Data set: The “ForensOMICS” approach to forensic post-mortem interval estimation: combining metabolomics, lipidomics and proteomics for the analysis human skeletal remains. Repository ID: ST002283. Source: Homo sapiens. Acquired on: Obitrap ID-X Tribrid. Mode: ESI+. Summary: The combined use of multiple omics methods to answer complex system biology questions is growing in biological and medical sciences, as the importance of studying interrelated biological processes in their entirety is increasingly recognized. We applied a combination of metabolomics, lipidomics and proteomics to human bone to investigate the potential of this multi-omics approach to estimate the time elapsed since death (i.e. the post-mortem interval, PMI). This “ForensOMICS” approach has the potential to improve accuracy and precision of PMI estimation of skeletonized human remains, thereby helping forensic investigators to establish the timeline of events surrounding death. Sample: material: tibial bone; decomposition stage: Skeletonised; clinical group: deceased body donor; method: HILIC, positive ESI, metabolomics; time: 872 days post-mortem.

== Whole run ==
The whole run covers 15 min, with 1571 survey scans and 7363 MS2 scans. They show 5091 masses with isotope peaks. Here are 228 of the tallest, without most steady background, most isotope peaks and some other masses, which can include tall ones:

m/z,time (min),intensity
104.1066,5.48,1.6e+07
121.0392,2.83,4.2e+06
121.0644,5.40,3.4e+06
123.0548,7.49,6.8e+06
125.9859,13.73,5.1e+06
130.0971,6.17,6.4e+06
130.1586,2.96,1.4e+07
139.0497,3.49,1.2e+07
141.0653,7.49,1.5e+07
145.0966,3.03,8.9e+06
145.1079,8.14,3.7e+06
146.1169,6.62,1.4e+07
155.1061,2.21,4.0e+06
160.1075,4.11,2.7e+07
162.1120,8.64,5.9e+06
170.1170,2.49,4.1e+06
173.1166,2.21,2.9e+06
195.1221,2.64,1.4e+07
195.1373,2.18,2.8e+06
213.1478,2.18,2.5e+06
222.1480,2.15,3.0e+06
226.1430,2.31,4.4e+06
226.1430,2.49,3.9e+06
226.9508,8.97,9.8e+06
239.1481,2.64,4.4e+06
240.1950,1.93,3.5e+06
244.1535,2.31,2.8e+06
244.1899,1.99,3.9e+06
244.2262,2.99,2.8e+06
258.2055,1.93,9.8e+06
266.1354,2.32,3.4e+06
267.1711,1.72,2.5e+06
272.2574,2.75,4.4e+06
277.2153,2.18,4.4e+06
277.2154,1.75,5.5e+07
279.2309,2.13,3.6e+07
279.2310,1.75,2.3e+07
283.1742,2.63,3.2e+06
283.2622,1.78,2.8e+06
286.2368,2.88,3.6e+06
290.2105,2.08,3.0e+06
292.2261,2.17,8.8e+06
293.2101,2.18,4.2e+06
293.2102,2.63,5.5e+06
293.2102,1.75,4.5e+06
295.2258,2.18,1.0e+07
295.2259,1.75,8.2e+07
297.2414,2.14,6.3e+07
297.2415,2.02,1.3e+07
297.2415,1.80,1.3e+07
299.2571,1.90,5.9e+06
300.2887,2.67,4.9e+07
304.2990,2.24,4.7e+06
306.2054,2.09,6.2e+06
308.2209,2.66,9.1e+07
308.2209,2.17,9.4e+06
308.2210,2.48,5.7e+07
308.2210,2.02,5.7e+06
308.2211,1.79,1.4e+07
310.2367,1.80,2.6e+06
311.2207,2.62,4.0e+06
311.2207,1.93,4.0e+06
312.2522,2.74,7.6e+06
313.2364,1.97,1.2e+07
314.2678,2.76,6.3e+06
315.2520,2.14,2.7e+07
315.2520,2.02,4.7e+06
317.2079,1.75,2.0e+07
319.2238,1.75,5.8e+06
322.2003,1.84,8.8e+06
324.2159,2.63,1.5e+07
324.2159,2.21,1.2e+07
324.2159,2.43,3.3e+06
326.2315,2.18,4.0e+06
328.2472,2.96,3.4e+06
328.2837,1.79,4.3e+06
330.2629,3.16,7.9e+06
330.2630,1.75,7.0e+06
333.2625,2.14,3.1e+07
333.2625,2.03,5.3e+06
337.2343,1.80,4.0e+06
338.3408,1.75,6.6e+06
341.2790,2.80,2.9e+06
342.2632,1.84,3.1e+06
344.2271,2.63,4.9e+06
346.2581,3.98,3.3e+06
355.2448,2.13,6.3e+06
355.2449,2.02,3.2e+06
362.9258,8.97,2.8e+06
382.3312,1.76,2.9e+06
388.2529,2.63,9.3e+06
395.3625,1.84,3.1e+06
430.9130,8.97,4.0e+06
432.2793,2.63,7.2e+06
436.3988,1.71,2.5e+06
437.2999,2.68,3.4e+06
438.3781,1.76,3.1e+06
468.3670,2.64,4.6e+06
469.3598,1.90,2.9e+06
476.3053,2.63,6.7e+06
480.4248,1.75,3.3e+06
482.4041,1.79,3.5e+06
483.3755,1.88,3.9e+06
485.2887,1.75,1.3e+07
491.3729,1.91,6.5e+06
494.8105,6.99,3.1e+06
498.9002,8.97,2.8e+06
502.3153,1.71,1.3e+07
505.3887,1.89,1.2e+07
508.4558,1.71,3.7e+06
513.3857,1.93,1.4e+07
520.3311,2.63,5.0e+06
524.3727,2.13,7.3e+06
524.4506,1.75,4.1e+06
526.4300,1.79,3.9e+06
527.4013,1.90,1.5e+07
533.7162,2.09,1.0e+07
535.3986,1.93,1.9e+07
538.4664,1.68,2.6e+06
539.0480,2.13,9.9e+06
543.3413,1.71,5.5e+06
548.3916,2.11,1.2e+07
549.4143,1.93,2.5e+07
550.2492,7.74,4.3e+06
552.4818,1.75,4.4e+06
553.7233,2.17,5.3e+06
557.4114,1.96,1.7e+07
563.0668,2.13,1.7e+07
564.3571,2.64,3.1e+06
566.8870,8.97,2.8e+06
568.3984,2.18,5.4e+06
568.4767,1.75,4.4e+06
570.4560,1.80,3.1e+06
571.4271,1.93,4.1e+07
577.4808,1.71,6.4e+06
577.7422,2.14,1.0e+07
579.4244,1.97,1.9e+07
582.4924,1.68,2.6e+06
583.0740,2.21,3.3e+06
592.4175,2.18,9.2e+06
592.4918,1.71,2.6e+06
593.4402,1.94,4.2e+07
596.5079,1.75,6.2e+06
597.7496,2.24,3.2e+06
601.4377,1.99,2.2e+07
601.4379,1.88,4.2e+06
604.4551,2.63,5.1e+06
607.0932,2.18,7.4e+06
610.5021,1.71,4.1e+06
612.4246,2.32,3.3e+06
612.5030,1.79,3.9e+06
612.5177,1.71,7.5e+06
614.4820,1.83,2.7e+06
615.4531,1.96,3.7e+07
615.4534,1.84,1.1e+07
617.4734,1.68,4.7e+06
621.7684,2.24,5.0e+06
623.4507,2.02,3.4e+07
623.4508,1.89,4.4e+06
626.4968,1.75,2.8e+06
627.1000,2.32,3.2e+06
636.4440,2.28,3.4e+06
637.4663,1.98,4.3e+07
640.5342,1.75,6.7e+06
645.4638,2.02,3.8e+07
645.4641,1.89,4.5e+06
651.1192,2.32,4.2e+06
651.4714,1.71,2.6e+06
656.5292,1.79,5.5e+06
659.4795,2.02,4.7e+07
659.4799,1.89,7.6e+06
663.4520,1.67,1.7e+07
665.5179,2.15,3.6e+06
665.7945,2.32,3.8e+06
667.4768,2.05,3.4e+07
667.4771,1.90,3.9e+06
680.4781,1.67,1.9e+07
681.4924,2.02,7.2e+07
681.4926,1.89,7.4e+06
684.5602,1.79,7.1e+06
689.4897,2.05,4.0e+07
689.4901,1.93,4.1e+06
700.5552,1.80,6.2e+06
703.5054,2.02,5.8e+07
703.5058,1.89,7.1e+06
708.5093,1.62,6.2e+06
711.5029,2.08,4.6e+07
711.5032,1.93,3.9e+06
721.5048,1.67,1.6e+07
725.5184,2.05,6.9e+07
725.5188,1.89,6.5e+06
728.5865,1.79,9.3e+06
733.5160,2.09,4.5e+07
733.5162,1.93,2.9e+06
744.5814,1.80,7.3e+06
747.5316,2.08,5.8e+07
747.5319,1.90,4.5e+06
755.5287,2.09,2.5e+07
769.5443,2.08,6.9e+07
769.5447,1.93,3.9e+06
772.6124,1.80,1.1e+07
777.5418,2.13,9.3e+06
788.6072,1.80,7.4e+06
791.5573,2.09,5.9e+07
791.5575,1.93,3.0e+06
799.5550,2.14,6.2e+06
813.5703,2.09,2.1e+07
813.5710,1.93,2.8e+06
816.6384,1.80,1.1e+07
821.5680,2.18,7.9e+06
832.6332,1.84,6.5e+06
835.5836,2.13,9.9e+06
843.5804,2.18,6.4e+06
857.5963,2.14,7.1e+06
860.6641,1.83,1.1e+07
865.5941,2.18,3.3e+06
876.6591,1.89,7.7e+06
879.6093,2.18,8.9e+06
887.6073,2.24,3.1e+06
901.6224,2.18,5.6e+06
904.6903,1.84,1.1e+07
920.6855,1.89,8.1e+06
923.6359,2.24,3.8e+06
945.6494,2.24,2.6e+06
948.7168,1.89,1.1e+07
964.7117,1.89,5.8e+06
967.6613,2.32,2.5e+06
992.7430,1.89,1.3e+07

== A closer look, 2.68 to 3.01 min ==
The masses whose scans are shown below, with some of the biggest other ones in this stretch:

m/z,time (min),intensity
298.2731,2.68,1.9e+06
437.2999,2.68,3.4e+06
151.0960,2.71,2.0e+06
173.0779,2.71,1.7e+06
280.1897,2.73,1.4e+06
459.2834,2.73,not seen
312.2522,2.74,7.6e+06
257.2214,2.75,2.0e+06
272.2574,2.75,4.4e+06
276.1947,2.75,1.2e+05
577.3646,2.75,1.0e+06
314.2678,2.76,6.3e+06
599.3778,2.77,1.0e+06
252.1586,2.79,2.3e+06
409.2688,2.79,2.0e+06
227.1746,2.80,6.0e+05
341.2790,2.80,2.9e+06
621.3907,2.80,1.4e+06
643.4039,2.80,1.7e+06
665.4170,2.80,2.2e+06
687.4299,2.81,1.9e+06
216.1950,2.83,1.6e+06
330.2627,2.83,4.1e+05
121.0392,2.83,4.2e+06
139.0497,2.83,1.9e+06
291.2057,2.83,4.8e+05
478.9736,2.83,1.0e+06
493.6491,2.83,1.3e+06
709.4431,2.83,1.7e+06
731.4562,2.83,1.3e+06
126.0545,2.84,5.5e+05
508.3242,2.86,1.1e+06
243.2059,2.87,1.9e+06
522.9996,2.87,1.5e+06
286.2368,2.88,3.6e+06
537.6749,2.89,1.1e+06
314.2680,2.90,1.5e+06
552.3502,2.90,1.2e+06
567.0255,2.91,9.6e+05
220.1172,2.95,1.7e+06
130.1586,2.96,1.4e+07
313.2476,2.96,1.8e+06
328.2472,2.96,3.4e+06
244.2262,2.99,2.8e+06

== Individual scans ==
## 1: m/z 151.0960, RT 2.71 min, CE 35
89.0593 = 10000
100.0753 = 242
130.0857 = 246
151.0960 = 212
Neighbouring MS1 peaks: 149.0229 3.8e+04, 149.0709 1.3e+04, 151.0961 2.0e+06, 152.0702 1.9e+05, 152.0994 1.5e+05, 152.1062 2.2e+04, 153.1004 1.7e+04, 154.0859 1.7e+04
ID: [M+H]+ of C6H14O4, probably Triethylene glycol, OCCOCCOCCO. (p = 0.81). Class: Organooxygen compounds.
Peaks: 89.0593 C4H9O2+ (piece *CCOCCO) | 151.0960 C6H15O4+ (precursor)
Ranked candidates for C6H14O4 [M+H]+: Triethylene glycol, OCCOCCOCCO: 81% | not listed: 19%

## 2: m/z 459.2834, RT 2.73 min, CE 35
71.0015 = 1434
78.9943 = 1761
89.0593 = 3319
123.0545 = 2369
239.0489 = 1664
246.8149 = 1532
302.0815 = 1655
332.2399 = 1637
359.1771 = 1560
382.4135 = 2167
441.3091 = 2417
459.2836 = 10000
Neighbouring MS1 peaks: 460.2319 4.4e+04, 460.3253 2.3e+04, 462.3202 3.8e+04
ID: Best ion formula, uncertain: C24H40N2NaO5+. This ion alone may not settle the call.

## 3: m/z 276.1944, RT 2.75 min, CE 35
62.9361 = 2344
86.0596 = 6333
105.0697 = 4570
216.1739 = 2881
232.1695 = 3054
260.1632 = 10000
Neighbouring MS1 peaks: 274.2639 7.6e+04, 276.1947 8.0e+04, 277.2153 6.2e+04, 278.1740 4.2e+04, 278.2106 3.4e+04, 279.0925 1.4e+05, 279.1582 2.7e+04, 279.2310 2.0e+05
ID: Ion C17H26NO2+, likely [M+H]+ of C17H25NO2; structure open. (p = 0.74).
Peaks: 86.0596 C4H8NO+ | 105.0697 C8H9+ | 216.1739 C15H22N+ (C2H4O2 lost) | 260.1632 C16H22NO2+ (CH4 lost)
Ranked candidates for C17H27NO3 [M+H-H2O]+: Embutramide, CCC(CC)(CNC(=O)CCCO)c1cccc(OC)c1: 12% | not listed: 88%

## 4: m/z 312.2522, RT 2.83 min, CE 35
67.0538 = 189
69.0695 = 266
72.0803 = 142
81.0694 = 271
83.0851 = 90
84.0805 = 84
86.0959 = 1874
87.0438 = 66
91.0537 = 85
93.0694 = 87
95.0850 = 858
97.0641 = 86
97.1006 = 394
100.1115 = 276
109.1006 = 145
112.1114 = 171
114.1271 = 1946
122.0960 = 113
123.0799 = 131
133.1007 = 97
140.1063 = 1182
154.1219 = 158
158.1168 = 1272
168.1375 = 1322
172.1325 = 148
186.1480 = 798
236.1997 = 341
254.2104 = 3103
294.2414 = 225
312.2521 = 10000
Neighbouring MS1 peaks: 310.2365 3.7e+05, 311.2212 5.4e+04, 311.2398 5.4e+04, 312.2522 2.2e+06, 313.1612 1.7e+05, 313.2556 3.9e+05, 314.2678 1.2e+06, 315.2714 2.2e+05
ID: Ion formula C18H34NO3+; adduct and structure open. (p = 0.99).
Peaks: 67.0538 C5H7+ | 69.0695 C5H9+ | 72.0803 C4H10N+ | 81.0694 C6H9+ | 86.0959 C5H12N+ | 95.0850 C7H11+ | 97.1006 C7H13+ | 100.1115 C6H14N+ | 109.1006 C8H13+ | 112.1114 C7H14N+ | 114.1271 C7H16N+ | 123.0799 C8H11O+ | 140.1063 C8H14NO+ | 154.1219 C9H16NO+ | 158.1168 C8H16NO2+ | 168.1375 C10H18NO+ | 172.1325 C9H18NO2+ | 186.1480 C10H20NO2+ | 236.1997 C15H26NO+ (C3H8O2 lost) | 254.2104 C15H28NO2+ (C3H6O lost) | 294.2414 C18H32NO2+ (H2O lost) | 312.2521 C18H34NO3+ (precursor)

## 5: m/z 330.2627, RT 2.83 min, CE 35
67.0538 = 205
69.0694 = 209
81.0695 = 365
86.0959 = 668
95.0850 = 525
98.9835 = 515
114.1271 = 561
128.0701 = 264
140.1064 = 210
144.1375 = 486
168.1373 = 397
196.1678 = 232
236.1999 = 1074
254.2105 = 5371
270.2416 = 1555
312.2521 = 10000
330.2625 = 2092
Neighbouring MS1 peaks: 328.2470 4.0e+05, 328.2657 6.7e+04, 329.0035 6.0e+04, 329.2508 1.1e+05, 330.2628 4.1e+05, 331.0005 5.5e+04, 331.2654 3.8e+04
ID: Ion C18H36NO4+, likely [M+H]+ of C18H35NO4; structure open. (p = 0.74).
Peaks: 86.0959 C5H12N+ | 95.0850 C7H11+ | 114.1271 C7H16N+ | 144.1375 C8H18NO+ | 236.1999 C15H26NO+ | 254.2105 C15H28NO2+ (C3H8O2 lost) | 270.2416 C16H32NO2+ (C2H4O2 lost) | 312.2521 C18H34NO3+ (H2O lost) | 330.2625 C18H36NO4+ (precursor)

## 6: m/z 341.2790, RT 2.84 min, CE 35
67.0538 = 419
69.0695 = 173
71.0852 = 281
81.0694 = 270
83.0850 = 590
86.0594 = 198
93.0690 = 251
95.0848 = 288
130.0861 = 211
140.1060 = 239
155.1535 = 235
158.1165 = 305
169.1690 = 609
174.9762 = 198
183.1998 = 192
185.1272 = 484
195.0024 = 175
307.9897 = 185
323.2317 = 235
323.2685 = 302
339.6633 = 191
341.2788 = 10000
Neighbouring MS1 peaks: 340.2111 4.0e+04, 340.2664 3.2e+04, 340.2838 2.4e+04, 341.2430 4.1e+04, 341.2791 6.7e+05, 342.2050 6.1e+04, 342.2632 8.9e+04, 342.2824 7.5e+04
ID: Ion formula C19H37N2O3+; adduct and structure open. (p = 0.94).
Peaks: 67.0538 C5H7+ | 69.0695 C5H9+ | 71.0852 C5H11+ | 81.0694 C6H9+ | 83.0850 C6H11+ | 86.0594 C4H8NO+ | 93.0690 C7H9+ | 95.0848 C7H11+ | 130.0861 C6H12NO2+ | 140.1060 C8H14NO+ | 155.1535 C9H19N2+ | 158.1165 C8H16NO2+ | 169.1690 C10H21N2+ | 185.1272 C9H17N2O2+ | 323.2685 C19H35N2O2+ (H2O lost) | 341.2788 C19H37N2O3+ (precursor)

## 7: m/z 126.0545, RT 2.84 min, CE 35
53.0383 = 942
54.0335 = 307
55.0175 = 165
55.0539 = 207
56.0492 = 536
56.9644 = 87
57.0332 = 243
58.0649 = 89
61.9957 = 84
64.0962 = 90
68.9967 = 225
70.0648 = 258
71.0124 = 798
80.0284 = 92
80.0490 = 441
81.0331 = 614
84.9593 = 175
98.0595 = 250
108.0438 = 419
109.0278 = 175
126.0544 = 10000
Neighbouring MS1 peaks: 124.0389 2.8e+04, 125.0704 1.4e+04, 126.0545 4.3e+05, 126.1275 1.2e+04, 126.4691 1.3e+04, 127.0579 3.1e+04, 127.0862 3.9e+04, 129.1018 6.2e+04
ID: Ion C6H8NO2+, likely [M+H]+ of C6H7NO2; structure open. (p = 0.99).
Peaks: 53.0383 C4H5+ (C2H3NO2 lost) | 54.0335 C3H4N+ (C3H4O2 lost) | 55.0175 C3H3O+ (C3H5NO lost) | 55.0539 C4H7+ (C2HNO2 lost) | 56.0492 C3H6N+ (C3H2O2 lost) | 57.0332 C3H5O+ (C3H3NO lost) | 68.9967 C3HO2+ (C3H7N lost) | 70.0648 C4H8N+ (C2O2 lost) | 71.0124 C3H3O2+ (C3H5N lost) | 80.0490 C5H6N+ (CH2O2 lost) | 81.0331 C5H5O+ (CH3NO lost) | 98.0595 C5H8NO+ (CO lost) | 108.0438 C6H6NO+ (H2O lost) | 109.0278 C6H5O2+ (NH3 lost) | 126.0544 C6H8NO2+ (precursor)
Ranked candidates for C6H7NO2 [M+H]+: 2-methyl-4H-1,4-oxazepin-5-one, CC1=CNC(=O)C=CO1: 6% | Cc1occc(=O)c1N (in silico): 4% | Cc1c(N)occc1=O (in silico): 3% | not listed: 87%

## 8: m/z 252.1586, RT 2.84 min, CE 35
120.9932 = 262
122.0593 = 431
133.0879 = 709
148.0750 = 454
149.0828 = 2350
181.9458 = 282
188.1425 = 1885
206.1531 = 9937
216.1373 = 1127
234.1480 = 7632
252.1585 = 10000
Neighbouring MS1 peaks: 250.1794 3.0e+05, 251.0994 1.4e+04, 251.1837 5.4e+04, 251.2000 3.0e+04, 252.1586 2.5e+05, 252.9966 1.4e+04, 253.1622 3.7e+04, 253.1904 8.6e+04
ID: Ion C14H22NO3+, likely [M+H]+ of C14H21NO3; structure open. (p = 0.91).
Peaks: 122.0593 C7H8NO+ | 148.0750 C9H10NO+ | 149.0828 C9H11NO+• | 188.1425 C13H18N+ (CH2O2 + H2O lost) | 206.1531 C13H20NO+ (CH2O2 lost) | 216.1373 C14H18NO+ (2 H2O lost) | 234.1480 C14H20NO2+ (H2O lost) | 252.1585 C14H22NO3+ (precursor)
Ranked candidates for C14H21NO3 [M+H]+: CC(C)CC(NCCc1ccc(O)cc1)C(=O)O: 10% | 8-(5-hydroxy-6-methyl-2-pyridinyl)octanoic acid, Cc1nc(CCCCCCCC(=O)O)ccc1O: 6% | 2-[(2-hydroxy-2-phenylethyl)amino]-4-methylpentanoic acid, CC(C)CC(NCC(O)c1ccccc1)C(=O)O: 5% | not listed: 79%

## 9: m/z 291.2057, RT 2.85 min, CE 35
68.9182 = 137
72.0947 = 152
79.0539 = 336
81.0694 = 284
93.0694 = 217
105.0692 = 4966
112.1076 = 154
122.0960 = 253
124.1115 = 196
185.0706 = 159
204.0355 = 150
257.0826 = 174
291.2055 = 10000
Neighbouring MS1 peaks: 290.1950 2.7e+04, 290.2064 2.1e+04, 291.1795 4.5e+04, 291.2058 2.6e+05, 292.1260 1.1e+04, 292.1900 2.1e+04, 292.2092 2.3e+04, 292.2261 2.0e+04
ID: Best ion formula, uncertain: C17H27N2O2+. (p = 0.73).
Peaks: 79.0539 C6H7+ | 81.0694 C6H9+ | 93.0694 C7H9+ | 105.0692 C8H9+ | 122.0960 C8H12N+ | 291.2055 C17H27N2O2+ (precursor)

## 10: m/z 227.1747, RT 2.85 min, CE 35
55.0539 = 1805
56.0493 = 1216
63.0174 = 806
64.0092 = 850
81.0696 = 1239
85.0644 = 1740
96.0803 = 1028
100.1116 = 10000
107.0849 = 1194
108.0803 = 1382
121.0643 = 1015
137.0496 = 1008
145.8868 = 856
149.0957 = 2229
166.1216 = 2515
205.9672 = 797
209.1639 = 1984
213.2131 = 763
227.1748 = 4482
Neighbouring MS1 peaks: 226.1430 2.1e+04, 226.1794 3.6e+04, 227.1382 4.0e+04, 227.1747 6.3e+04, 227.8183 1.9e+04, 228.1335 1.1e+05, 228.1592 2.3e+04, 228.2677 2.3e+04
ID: Best ion formula, uncertain: C12H23N2O2+. (p = 0.87).
Peaks: 55.0539 C4H7+ | 56.0493 C3H6N+ | 81.0696 C6H9+ | 85.0644 C5H9O+ | 96.0803 C6H10N+ | 100.1116 C6H14N+ | 107.0849 C8H11+ | 108.0803 C7H10N+ | 121.0643 C8H9O+ | 149.0957 C10H13O+ | 166.1216 C10H16NO+ (C2H7NO lost) | 209.1639 C12H21N2O+ (H2O lost) | 227.1748 C12H23N2O2+ (precursor)

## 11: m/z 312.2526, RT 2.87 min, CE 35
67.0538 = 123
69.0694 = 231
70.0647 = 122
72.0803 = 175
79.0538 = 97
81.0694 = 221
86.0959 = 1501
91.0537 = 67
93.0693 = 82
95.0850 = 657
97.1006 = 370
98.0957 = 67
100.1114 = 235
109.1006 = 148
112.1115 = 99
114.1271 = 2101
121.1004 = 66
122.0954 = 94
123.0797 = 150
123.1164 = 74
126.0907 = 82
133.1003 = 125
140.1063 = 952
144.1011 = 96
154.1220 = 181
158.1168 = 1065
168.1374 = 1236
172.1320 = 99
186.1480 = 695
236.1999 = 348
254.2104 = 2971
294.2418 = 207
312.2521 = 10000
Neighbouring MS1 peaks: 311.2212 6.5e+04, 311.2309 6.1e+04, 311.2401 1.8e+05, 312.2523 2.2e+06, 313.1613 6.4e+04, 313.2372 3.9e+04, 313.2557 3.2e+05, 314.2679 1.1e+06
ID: Ion formula C18H34NO3+; adduct and structure open. (p = 0.99).
Peaks: 67.0538 C5H7+ | 69.0694 C5H9+ | 70.0647 C4H8N+ | 72.0803 C4H10N+ | 81.0694 C6H9+ | 86.0959 C5H12N+ | 95.0850 C7H11+ | 97.1006 C7H13+ | 100.1114 C6H14N+ | 109.1006 C8H13+ | 114.1271 C7H16N+ | 123.0797 C8H11O+ | 133.1003 C10H13+ | 140.1063 C8H14NO+ | 154.1220 C9H16NO+ | 158.1168 C8H16NO2+ | 168.1374 C10H18NO+ | 186.1480 C10H20NO2+ | 236.1999 C15H26NO+ (C3H8O2 lost) | 254.2104 C15H28NO2+ (C3H6O lost) | 294.2418 C18H32NO2+ (H2O lost) | 312.2521 C18H34NO3+ (precursor)

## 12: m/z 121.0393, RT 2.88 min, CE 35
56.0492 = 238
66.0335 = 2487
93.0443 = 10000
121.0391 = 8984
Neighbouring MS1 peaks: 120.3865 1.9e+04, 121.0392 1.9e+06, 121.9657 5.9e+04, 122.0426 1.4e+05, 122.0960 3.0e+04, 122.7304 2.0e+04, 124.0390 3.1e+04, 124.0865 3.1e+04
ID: Ion formula C6H5N2O+; adduct and structure open. (p = 1.00).
Peaks: 66.0335 C4H4N+ (C2HNO lost) | 93.0443 C5H5N2+ (CO lost) | 121.0391 C6H5N2O+ (precursor)

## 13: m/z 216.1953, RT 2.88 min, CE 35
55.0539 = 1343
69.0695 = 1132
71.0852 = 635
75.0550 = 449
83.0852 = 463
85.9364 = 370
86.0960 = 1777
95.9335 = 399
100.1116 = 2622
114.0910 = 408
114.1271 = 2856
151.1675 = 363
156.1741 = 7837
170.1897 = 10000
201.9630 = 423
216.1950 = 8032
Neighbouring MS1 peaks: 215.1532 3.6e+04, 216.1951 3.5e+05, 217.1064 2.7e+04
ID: Ion C12H26NO2+, likely [M+H]+ of C12H25NO2; structure open. (p = 0.95). Class: Carboxylic acids and derivatives.
Peaks: 55.0539 C4H7+ | 69.0695 C5H9+ | 71.0852 C5H11+ | 83.0852 C6H11+ | 86.0960 C5H12N+ | 100.1116 C6H14N+ | 114.0910 C6H12NO+ | 114.1271 C7H16N+ | 156.1741 C10H22N+ (C2H4O2 lost) | 170.1897 C11H24N+ (CH2O2 lost) | 216.1950 C12H26NO2+ (precursor)

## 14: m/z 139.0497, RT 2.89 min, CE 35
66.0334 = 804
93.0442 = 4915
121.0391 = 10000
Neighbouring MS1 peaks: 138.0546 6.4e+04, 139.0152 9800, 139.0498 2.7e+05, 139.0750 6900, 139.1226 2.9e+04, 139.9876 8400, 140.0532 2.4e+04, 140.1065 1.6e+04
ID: Ion C6H7N2O2+, likely [M+H]+ of C6H6N2O2; structure open. (p = 1.00).
Peaks: 66.0334 C4H4N+ (C2H3NO2 lost) | 93.0442 C5H5N2+ (CH2O2 lost) | 121.0391 C6H5N2O+ (H2O lost)
Ranked candidates for C6H6N2O2 [M+H]+: Urocanic acid, O=C(O)C=Cc1cnc[nH]1: 47% | 2-aminonicotinic acid, Nc1ncccc1C(=O)O: 9% | not listed: 44%

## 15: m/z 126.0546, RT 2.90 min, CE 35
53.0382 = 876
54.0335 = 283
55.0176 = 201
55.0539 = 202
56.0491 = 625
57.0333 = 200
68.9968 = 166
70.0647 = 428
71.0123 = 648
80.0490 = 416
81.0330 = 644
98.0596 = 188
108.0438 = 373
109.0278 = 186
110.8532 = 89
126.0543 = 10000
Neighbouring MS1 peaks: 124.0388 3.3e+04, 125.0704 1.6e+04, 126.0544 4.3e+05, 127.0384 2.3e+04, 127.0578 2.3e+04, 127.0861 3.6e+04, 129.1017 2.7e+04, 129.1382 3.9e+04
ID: Ion formula C6H8NO2+; adduct and structure open. (p = 1.00).
Peaks: 53.0382 C4H5+ (C2H3NO2 lost) | 54.0335 C3H4N+ (C3H4O2 lost) | 55.0176 C3H3O+ (C3H5NO lost) | 55.0539 C4H7+ (C2HNO2 lost) | 56.0491 C3H6N+ (C3H2O2 lost) | 57.0333 C3H5O+ (C3H3NO lost) | 68.9968 C3HO2+ (C3H7N lost) | 70.0647 C4H8N+ (C2O2 lost) | 71.0123 C3H3O2+ (C3H5N lost) | 80.0490 C5H6N+ (CH2O2 lost) | 81.0330 C5H5O+ (CH3NO lost) | 98.0596 C5H8NO+ (CO lost) | 108.0438 C6H6NO+ (H2O lost) | 109.0278 C6H5O2+ (NH3 lost) | 126.0543 C6H8NO2+ (precursor)

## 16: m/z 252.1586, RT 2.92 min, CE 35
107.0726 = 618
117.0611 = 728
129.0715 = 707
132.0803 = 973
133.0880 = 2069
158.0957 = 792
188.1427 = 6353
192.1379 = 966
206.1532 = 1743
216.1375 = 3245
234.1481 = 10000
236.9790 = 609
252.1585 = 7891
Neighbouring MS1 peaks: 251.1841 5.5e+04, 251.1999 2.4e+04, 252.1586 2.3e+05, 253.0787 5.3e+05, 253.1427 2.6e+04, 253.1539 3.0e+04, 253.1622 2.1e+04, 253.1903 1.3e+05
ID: Ion C14H22NO3+, likely [M+H]+ of C14H21NO3; structure open. (p = 0.98).
Peaks: 132.0803 C9H10N+ | 158.0957 C11H12N+ | 188.1427 C13H18N+ (CH2O2 + H2O lost) | 192.1379 C12H18NO+ (C2H4O2 lost) | 206.1532 C13H20NO+ (CH2O2 lost) | 216.1375 C14H18NO+ (2 H2O lost) | 234.1481 C14H20NO2+ (H2O lost) | 252.1585 C14H22NO3+ (precursor)

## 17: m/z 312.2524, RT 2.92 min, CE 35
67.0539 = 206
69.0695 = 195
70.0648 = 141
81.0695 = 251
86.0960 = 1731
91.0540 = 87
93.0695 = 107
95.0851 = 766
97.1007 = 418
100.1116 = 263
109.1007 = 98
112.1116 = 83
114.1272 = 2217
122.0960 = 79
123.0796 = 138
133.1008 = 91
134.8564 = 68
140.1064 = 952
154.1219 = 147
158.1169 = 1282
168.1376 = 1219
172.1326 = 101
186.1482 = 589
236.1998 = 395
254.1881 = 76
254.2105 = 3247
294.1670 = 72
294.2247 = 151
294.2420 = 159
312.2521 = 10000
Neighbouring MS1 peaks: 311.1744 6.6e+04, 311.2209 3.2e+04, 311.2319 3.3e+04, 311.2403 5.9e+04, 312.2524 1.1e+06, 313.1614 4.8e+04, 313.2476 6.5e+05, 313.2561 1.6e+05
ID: Ion formula C18H34NO3+; adduct and structure open. (p = 0.99).
Peaks: 67.0539 C5H7+ | 69.0695 C5H9+ | 70.0648 C4H8N+ | 81.0695 C6H9+ | 86.0960 C5H12N+ | 95.0851 C7H11+ | 97.1007 C7H13+ | 100.1116 C6H14N+ | 114.1272 C7H16N+ | 123.0796 C8H11O+ | 140.1064 C8H14NO+ | 154.1219 C9H16NO+ | 158.1169 C8H16NO2+ | 168.1376 C10H18NO+ | 186.1482 C10H20NO2+ | 236.1998 C15H26NO+ (C3H8O2 lost) | 254.2105 C15H28NO2+ (C3H6O lost) | 294.2420 C18H32NO2+ (H2O lost) | 312.2521 C18H34NO3+ (precursor)

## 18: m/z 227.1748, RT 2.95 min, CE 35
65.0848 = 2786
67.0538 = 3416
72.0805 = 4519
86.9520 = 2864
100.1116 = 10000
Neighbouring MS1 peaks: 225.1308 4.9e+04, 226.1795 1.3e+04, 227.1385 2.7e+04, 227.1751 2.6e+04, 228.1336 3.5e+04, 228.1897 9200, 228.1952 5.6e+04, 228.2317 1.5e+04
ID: Ion formula C12H23N2O2+; adduct and structure open. (p = 0.98). Class: Carboxylic acids and derivatives.
Peaks: 67.0538 C5H7+ | 72.0805 C4H10N+ | 100.1116 C6H14N+

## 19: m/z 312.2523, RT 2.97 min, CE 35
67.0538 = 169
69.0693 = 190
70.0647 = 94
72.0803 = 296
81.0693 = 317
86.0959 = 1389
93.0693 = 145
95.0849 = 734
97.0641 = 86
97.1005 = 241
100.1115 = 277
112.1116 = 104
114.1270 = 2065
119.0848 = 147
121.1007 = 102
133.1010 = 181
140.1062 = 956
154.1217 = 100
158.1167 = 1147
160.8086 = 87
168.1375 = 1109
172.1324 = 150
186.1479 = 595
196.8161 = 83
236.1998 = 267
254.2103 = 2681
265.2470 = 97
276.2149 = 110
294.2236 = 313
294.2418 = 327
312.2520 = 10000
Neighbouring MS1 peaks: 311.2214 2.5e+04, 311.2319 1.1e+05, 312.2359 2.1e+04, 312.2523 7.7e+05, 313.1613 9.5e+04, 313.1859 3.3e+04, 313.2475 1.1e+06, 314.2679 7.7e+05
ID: Ion formula C18H34NO3+; adduct and structure open. (p = 0.99).
Peaks: 67.0538 C5H7+ | 69.0693 C5H9+ | 72.0803 C4H10N+ | 81.0693 C6H9+ | 86.0959 C5H12N+ | 93.0693 C7H9+ | 95.0849 C7H11+ | 97.1005 C7H13+ | 100.1115 C6H14N+ | 114.1270 C7H16N+ | 119.0848 C9H11+ | 133.1010 C10H13+ | 140.1062 C8H14NO+ | 158.1167 C8H16NO2+ | 168.1375 C10H18NO+ | 172.1324 C9H18NO2+ | 186.1479 C10H20NO2+ | 236.1998 C15H26NO+ (C3H8O2 lost) | 254.2103 C15H28NO2+ (C3H6O lost) | 294.2418 C18H32NO2+ (H2O lost) | 312.2520 C18H34NO3+ (precursor)

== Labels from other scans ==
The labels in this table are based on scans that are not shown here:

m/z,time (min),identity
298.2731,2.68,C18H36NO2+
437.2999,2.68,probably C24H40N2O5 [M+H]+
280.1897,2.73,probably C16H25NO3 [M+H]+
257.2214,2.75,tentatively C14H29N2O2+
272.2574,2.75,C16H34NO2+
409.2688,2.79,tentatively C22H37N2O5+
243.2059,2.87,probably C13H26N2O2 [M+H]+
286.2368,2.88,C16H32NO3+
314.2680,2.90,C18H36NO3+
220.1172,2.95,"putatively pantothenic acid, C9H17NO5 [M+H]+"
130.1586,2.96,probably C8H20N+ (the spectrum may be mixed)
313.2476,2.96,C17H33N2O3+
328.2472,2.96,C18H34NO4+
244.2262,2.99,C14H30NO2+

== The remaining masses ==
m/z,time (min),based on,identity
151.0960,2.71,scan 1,"likely Triethylene glycol, C6H14O4 [M+H]+, usually a lab contaminant"
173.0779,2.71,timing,"probably [M+Na]+ of the molecule that gives 151.0960 (likely Triethylene glycol), usually a lab contaminant"
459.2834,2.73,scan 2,"tentatively C24H40N2NaO5+ (not in the survey scan, so doubtful)"
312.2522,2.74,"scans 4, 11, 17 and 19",C18H34NO3+
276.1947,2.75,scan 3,probably C17H25NO2 [M+H]+
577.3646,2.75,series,"probably an ethoxylated polymer, in a series with steps of C2H4O"
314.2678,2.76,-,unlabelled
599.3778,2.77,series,"probably an ethoxylated polymer, in a series with steps of C2H4O"
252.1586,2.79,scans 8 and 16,probably C14H21NO3 [M+H]+
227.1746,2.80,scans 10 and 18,tentatively C12H23N2O2+
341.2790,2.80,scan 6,C19H37N2O3+
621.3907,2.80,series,"probably an ethoxylated polymer, in a series with steps of C2H4O"
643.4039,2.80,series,"probably an ethoxylated polymer, in a series with steps of C2H4O"
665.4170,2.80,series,"probably an ethoxylated polymer, in a series with steps of C2H4O"
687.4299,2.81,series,"probably an ethoxylated polymer, in a series with steps of C2H4O"
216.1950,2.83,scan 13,probably C12H25NO2 [M+H]+
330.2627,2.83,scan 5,probably C18H35NO4 [M+H]+
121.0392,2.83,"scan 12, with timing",probably [M+H-H2O]+ of the molecule that gives 139.0497 (C6H6N2O2)
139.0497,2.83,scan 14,probably C6H6N2O2 [M+H]+
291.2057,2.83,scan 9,tentatively C17H27N2O2+
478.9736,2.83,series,"probably an ethoxylated polymer, in a series with steps of C2H4O"
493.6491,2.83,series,"probably an ethoxylated polymer, in a series with steps of C2H4O"
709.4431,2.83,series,"probably an ethoxylated polymer, in a series with steps of C2H4O"
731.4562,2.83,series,"probably an ethoxylated polymer, in a series with steps of C2H4O"
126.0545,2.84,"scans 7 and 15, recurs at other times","probably C6H7NO2 [M+H]+ (perhaps background, or a peak's tail)"
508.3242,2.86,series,"probably an ethoxylated polymer, in a series with steps of C2H4O"
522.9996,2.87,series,"probably an ethoxylated polymer, in a series with steps of C2H4O"
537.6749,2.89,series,"probably an ethoxylated polymer, in a series with steps of C2H4O"
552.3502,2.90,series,"probably an ethoxylated polymer, in a series with steps of C2H4O"
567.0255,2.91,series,"probably an ethoxylated polymer, in a series with steps of C2H4O"

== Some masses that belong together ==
- At 2.71 min, 2 masses probably come from one molecule, likely Triethylene glycol (C6H14O4), usually a lab contaminant: 151.0960 [M+H]+ and 173.0779 [M+Na]+.
- At 2.83 min, 2 masses probably come from one molecule, C6H6N2O2: 139.0497 [M+H]+ and 121.0392 [M+H-H2O]+.